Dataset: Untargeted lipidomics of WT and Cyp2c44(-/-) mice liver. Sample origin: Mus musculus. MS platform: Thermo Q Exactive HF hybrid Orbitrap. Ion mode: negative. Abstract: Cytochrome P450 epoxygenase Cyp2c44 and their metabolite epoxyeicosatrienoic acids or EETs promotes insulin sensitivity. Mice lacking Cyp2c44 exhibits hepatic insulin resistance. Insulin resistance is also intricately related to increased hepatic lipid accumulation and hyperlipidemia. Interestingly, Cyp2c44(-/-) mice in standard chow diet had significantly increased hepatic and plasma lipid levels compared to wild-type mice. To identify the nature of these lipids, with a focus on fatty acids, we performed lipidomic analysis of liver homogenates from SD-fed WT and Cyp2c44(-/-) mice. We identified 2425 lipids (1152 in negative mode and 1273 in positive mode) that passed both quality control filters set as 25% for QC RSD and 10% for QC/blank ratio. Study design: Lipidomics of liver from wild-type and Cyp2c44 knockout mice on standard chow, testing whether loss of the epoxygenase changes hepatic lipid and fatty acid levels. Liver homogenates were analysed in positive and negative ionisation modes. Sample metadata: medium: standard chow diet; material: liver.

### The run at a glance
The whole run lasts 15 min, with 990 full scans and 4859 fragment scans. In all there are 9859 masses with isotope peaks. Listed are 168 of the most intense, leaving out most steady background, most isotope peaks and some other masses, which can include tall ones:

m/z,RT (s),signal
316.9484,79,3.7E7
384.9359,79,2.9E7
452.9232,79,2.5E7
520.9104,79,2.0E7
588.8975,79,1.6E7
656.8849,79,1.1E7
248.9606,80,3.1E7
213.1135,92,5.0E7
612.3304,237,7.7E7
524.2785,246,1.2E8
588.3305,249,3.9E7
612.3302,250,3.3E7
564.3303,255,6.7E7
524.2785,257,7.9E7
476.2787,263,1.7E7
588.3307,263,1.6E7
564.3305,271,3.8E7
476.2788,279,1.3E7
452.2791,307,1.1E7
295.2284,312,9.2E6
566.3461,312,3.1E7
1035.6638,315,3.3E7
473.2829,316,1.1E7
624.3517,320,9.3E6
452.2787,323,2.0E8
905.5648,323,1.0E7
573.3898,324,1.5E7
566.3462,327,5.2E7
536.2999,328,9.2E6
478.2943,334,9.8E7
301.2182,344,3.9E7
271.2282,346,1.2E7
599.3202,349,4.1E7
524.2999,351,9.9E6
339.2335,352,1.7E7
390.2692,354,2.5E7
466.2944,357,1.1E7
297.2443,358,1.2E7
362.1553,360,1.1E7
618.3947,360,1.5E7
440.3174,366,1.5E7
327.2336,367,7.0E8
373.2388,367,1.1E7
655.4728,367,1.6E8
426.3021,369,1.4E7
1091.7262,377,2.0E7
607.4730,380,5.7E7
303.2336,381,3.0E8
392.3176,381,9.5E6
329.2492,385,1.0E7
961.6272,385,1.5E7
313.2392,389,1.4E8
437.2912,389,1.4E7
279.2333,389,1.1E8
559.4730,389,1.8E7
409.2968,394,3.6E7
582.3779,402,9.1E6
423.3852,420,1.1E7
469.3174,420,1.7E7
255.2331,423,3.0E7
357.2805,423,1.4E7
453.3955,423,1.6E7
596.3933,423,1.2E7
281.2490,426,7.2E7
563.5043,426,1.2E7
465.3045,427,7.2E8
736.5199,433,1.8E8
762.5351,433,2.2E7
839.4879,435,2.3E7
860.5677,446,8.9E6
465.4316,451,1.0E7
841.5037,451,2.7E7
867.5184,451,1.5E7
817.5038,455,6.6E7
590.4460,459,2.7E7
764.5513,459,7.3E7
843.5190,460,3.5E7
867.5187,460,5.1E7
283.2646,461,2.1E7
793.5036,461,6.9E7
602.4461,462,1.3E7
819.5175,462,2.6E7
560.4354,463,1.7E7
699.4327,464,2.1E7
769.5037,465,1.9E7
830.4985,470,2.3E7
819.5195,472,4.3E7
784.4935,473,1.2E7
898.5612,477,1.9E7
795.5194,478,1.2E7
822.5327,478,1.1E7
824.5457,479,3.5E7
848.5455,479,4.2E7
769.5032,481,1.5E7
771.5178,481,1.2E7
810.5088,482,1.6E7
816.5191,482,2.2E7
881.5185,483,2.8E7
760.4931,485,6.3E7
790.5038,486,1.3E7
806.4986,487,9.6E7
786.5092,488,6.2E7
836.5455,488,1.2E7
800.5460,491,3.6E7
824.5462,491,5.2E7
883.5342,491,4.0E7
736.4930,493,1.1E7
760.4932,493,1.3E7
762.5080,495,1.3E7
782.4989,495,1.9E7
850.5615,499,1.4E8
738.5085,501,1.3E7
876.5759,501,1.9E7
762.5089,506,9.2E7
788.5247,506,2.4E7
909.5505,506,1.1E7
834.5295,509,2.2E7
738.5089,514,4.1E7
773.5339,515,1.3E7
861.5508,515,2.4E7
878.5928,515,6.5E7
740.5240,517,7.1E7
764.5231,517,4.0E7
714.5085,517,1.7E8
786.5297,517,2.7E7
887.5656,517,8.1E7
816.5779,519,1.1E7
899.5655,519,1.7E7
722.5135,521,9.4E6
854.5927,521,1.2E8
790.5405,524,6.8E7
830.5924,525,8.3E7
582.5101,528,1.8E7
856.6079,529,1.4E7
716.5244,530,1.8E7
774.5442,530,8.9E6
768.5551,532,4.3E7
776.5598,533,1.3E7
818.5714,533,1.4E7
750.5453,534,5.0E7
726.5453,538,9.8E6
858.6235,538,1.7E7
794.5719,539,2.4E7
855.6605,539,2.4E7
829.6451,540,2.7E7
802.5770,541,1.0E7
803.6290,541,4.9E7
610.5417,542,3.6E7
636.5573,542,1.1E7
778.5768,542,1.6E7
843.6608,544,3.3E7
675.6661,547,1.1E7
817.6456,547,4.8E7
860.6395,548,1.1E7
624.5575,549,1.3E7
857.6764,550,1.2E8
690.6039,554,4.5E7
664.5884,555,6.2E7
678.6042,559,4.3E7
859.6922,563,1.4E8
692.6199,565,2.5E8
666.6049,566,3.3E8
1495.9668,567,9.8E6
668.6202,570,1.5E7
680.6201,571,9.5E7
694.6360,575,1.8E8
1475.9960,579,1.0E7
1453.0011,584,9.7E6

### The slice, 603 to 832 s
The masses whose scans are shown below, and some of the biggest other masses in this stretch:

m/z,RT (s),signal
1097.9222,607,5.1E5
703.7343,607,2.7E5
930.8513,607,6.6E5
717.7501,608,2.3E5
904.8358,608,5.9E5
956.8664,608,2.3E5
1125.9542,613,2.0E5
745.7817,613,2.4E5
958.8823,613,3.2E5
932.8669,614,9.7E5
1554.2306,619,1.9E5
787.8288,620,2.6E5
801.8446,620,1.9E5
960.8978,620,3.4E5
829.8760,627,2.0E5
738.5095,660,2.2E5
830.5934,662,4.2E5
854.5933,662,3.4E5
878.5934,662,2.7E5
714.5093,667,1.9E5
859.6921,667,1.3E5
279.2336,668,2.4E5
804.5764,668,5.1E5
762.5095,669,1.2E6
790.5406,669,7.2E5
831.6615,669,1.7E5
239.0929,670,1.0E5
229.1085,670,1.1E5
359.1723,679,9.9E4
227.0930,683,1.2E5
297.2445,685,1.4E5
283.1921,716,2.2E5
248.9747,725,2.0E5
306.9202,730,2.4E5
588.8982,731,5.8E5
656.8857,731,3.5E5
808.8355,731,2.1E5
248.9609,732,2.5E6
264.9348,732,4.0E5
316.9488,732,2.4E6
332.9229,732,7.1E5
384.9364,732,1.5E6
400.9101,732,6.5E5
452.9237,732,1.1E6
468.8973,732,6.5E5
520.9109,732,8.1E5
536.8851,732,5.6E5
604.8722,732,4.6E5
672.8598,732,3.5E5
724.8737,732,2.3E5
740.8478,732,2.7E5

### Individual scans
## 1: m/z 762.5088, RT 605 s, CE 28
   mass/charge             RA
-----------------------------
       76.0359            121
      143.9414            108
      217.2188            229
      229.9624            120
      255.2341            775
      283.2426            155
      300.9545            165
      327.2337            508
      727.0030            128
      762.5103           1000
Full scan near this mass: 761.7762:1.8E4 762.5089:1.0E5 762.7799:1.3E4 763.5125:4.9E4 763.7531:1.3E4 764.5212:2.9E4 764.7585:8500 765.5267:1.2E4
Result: Ion C43H73NO8P-, likely [M-H]- of C43H74NO8P; structure open. Confidence 0.94. Likely class: Glycerophospholipids.
Fragment ions: 762.5103 = precursor; 327.2337 = C22H31O2-; 283.2426 = C21H31-; 255.2341 = C16H31O2-

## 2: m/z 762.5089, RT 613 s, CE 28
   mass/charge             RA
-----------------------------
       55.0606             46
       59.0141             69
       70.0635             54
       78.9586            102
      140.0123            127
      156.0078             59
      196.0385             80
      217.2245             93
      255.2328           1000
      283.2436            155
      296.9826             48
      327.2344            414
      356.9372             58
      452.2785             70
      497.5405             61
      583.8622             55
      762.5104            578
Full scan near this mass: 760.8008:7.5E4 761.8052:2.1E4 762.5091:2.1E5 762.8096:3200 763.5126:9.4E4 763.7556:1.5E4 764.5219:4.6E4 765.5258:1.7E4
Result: Lipid: PE 16:0_22:6 (C43H74NO8P, [M-H]-).
Fragment ions: 762.5104 = precursor; 452.2785 = C21H43NO7P-; 327.2344 = C22H31O2-; 283.2436 = C21H31-; 255.2328 = C16H31O2-; 196.0385 = C5H11NO5P-; 156.0078 = C2H7NO5P-; 140.0123 = C2H7NO4P-; 78.9586 = O3P-; 59.0141 = C2H3O2-

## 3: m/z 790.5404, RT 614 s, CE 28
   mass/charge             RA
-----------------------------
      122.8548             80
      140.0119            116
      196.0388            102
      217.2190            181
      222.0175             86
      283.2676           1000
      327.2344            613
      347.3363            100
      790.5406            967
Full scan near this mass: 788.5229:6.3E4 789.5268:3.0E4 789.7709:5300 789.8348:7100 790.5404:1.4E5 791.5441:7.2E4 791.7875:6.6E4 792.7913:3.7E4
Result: Ion formula C45H77NO8P-; adduct and structure open.

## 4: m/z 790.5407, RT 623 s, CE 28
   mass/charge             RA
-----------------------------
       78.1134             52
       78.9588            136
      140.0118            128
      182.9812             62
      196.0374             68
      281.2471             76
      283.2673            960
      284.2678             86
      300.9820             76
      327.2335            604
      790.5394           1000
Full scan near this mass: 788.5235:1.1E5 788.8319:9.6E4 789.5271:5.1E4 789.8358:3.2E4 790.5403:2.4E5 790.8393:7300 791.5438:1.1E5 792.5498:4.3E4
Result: Ion formula C45H77NO8P-; adduct and structure open.

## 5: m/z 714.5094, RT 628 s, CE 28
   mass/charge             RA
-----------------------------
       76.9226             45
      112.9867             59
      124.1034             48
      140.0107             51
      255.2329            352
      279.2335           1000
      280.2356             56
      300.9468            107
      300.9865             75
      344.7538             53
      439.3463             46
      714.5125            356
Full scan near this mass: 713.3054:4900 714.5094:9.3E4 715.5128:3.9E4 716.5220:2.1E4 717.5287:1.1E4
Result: Lipid: PE 16:0_18:2 (C39H74NO8P, [M-H]-).
Fragment ions: 714.5125 = precursor; 279.2335 = C18H31O2-; 255.2329 = C16H31O2-

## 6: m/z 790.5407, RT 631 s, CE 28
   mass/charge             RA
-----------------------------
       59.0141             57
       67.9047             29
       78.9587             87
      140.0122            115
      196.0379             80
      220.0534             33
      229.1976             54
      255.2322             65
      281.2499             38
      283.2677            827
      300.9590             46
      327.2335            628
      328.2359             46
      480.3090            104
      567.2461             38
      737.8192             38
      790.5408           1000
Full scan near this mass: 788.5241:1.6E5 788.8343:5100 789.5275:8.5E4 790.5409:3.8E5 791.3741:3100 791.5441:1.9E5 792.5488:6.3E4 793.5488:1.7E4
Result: Ion formula C45H77NO8P-; adduct and structure open. Confidence 1.00. Likely class: Glycerophospholipids.
Fragment ions: 790.5408 = precursor; 480.3090 = C23H47NO7P-; 327.2335 = C22H31O2-; 281.2499 = C18H33O2-; 196.0379 = C5H11NO5P-; 140.0122 = C2H7NO4P-; 78.9587 = O3P-; 59.0141 = C2H3O2-

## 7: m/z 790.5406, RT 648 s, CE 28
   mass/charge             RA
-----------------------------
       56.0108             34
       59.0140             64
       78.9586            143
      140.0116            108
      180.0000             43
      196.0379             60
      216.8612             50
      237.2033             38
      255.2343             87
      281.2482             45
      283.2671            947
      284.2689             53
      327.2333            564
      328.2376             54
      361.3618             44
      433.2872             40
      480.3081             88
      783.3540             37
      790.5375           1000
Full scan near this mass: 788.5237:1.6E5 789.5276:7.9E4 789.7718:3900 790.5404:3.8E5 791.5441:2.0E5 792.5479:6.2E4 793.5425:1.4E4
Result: Ion formula C45H77NO8P-; adduct and structure open.

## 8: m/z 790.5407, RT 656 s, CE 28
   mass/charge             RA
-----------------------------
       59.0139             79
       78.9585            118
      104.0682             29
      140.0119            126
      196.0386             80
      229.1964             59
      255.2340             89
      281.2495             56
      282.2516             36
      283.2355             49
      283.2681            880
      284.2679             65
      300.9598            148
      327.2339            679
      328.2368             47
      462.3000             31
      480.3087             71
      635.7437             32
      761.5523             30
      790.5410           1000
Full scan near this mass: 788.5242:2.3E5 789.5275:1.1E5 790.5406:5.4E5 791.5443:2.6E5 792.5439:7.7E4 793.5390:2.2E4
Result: Ion formula C45H77NO8P-; adduct and structure open.

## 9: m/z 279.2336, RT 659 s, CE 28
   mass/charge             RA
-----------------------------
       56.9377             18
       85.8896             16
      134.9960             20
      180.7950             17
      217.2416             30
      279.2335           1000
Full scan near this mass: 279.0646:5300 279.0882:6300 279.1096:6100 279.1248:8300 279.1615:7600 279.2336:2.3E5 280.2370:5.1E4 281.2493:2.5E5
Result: Tentative composition C18H31O2-. Possibly formed in the source.

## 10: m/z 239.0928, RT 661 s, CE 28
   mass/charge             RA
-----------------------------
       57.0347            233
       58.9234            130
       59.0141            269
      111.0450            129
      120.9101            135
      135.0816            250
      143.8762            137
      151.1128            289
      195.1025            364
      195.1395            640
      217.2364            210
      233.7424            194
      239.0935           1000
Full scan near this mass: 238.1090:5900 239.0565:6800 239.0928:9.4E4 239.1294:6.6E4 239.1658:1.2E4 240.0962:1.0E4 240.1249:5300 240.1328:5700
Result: Ion C12H15O5-, likely [M-H]- of C12H16O5; structure open. Confidence 0.86. The spectrum may be mixed.
Fragment ions: 239.0935 = precursor; 195.1025 = C11H15O3- (loss of CO2); 151.1128 = C10H15O- (loss of C2O4); 135.0816 = C9H11O-; 111.0450 = C6H7O2-; 59.0141 = C2H3O2-; 57.0347 = C3H5O-
Candidates for C12H16O5 [M-H]-, with the chance of each: 3,4-dimethyl-5-carboxyethyl-2-furanpropanoic acid, Cc1c(CCC(=O)O)oc(CCC(=O)O)c1C (18%); CMPF, CCCc1oc(CCC(=O)O)c(C(=O)O)c1C (13%); 2-carboxyethyl-5-furanpentanoic acid, O=C(O)CCCCc1ccc(CCC(=O)O)o1 (5%); something else (64%)

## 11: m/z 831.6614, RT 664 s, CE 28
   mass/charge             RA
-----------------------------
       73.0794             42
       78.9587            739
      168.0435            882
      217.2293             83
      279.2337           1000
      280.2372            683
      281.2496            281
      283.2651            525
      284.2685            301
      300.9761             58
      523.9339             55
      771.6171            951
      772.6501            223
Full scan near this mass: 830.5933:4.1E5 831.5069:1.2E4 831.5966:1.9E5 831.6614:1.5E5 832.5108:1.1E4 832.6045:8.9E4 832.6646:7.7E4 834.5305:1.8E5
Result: Tentatively the lipid SM 39:1;O2 (C44H89N2O6P, [M+CH3COO]-). Confidence 0.70. The spectrum may be mixed.
Fragment ions: 283.2651 = C18H35O2-; 281.2496 = C18H33O2-; 279.2337 = C18H31O2-; 217.2293 = C12H29N2O-; 168.0435 = C4H11NO4P-; 78.9587 = O3P-

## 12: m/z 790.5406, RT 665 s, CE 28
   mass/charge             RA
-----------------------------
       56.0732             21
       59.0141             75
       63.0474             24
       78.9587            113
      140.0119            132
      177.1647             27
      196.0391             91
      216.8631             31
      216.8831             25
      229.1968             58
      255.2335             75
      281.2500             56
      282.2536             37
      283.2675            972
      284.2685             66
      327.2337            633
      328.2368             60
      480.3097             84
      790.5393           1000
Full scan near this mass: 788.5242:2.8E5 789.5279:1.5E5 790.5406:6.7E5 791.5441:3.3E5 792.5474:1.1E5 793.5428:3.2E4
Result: Ion formula C45H77NO8P-; adduct and structure open.

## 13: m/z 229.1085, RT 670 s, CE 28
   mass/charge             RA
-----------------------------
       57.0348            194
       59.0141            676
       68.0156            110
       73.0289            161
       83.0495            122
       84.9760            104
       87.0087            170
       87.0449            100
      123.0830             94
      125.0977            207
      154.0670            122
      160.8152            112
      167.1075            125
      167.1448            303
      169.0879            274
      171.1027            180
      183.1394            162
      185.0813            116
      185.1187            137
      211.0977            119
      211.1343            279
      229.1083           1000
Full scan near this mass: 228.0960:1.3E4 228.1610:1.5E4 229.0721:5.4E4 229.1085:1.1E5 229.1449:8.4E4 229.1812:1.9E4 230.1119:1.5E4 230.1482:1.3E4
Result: Ion formula C11H17O5-; adduct and structure open. Confidence 0.98.
Fragment ions: 229.1083 = precursor; 211.0977 = C11H15O4- (loss of H2O); 185.1187 = C10H17O3- (loss of CO2); 185.0813 = C9H13O4- (loss of C2H4O); 171.1027 = C9H15O3- (loss of C2H2O2); 169.0879 = C9H13O3- (loss of C2H4O2); 167.1075 = C10H15O2- (loss of CH2O3); 125.0977 = C8H13O-; 87.0449 = C4H7O2-; 87.0087 = C3H3O3-; 83.0495 = C5H7O-; 73.0289 = C3H5O2-; 59.0141 = C2H3O2-; 57.0348 = C3H5O-

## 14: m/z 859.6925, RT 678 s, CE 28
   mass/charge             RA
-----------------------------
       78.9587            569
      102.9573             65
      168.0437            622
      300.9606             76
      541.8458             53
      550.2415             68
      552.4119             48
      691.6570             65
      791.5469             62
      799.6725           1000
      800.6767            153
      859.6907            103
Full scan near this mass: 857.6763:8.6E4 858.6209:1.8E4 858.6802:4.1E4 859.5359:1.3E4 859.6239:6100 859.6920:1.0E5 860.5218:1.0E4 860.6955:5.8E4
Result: Level 3: SM 42:1;O2 | C47H95N2O6P | [M+HCOO]-.
Fragment ions: 859.6907 = precursor; 799.6725 = C46H92N2O6P- (loss of C2H4O2); 168.0437 = C4H11NO4P-; 78.9587 = O3P-

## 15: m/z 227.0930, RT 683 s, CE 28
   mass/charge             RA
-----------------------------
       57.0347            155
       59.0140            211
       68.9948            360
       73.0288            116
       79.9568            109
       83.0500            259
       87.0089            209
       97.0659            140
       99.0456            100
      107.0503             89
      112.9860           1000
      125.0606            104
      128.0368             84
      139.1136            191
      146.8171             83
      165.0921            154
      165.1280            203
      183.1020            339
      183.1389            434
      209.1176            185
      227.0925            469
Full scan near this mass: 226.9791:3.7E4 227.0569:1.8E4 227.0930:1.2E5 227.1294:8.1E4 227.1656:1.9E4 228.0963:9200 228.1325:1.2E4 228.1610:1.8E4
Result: Tentative composition C11H15O5-. The spectrum may be mixed.

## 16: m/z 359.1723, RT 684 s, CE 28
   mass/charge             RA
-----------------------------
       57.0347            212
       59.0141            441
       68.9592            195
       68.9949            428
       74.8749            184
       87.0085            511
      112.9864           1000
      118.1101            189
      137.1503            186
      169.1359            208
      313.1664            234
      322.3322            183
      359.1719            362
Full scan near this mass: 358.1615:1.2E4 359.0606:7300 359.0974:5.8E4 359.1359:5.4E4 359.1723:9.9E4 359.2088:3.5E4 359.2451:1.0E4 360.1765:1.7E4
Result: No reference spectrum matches. No formula scored well. Small ions: 87.0085 C3H3O3-, 59.0141 C2H3O2-, 57.0347 C3H5O-. The spectrum may be mixed.

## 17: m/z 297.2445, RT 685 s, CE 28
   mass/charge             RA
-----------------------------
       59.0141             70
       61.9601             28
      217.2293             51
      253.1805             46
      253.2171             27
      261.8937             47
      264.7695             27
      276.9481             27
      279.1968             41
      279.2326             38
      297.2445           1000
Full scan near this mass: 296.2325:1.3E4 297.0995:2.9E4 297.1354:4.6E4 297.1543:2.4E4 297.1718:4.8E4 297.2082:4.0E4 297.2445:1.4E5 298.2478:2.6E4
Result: Tentative composition C18H33O3-. The spectrum may be mixed.

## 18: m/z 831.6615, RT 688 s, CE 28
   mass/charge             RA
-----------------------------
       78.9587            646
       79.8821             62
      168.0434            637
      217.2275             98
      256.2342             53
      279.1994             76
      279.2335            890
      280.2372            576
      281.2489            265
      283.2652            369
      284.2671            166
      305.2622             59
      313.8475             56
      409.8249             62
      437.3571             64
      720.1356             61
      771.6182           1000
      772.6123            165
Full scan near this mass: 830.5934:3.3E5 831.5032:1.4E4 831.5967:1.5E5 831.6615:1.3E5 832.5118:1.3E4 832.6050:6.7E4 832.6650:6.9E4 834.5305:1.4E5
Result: Tentatively the lipid SM 39:1;O2 (C44H89N2O6P, [M+CH3COO]-). Confidence 0.69. The spectrum may be mixed.
Fragment ions: 283.2652 = C18H35O2-; 281.2489 = C18H33O2-; 279.2335 = C18H31O2-; 168.0434 = C4H11NO4P-; 78.9587 = O3P-

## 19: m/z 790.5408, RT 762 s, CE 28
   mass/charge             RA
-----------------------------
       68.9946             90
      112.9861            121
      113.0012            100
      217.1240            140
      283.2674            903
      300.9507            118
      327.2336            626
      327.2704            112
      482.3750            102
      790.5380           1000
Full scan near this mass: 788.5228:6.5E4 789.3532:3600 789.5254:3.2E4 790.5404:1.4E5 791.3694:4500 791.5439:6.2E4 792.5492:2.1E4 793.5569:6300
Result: Ion formula C45H77NO8P-; adduct and structure open.

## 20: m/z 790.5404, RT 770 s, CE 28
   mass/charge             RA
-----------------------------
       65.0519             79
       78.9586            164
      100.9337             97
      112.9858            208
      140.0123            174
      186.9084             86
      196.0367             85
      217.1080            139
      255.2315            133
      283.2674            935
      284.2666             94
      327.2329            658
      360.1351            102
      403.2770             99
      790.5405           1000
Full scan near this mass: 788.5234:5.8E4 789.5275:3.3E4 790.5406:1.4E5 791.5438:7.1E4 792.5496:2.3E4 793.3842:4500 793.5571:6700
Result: Ion formula C45H77NO8P-; adduct and structure open.

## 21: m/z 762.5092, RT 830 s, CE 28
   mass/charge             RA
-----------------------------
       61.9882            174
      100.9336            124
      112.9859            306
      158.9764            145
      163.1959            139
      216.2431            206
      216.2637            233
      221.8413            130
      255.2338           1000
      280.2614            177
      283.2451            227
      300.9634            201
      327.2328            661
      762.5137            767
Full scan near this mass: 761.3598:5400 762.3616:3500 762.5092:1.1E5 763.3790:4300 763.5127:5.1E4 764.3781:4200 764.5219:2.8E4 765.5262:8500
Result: Ion formula C43H73NO8P-; adduct and structure open. A better scan would help confirm this.

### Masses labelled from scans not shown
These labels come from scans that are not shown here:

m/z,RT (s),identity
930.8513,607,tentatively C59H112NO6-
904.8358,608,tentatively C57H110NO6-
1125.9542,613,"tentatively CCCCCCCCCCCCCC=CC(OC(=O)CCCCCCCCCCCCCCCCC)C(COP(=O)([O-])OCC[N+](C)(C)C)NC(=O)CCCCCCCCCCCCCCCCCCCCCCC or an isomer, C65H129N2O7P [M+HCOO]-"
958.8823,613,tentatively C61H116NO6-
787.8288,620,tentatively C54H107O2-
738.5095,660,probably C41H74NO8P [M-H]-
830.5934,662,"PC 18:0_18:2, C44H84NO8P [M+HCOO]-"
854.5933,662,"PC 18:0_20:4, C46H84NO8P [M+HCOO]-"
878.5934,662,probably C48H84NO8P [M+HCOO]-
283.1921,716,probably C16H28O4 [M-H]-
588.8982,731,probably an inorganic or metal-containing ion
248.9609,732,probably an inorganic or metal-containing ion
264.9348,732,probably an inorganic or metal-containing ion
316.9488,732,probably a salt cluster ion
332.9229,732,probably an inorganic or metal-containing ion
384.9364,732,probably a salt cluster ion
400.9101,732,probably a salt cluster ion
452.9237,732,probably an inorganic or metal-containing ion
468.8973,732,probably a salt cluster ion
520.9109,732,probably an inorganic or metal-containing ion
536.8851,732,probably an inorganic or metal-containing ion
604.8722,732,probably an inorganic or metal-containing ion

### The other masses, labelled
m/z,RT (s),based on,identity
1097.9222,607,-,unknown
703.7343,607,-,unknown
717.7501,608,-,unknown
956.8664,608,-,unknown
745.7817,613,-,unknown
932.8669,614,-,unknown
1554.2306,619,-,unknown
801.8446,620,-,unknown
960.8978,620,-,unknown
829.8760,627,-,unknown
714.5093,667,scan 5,"PE 16:0_18:2, C39H74NO8P [M-H]-"
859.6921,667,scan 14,"SM 42:1;O2, C47H95N2O6P [M+HCOO]-"
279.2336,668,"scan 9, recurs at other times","tentatively C18H31O2- (perhaps background, or a peak's tail)"
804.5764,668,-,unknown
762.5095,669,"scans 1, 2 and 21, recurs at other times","PE 16:0_22:6, C43H74NO8P [M-H]- (perhaps background, or a peak's tail)"
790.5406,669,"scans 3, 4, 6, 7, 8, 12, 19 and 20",probably C45H77NO8P-
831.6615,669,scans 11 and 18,"tentatively SM 39:1;O2, C44H89N2O6P [M+CH3COO]- (the spectrum may be mixed)"
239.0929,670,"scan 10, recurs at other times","probably C12H16O5 [M-H]- (the spectrum may be mixed) (perhaps background, or a peak's tail)"
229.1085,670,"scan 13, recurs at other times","C11H17O5- (perhaps background, or a peak's tail)"
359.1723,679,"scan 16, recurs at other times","unknown (perhaps background, or a peak's tail)"
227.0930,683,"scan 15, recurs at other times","tentatively C11H15O5- (the spectrum may be mixed) (perhaps background, or a peak's tail)"
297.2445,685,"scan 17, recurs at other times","tentatively C18H33O3- (the spectrum may be mixed) (perhaps background, or a peak's tail)"
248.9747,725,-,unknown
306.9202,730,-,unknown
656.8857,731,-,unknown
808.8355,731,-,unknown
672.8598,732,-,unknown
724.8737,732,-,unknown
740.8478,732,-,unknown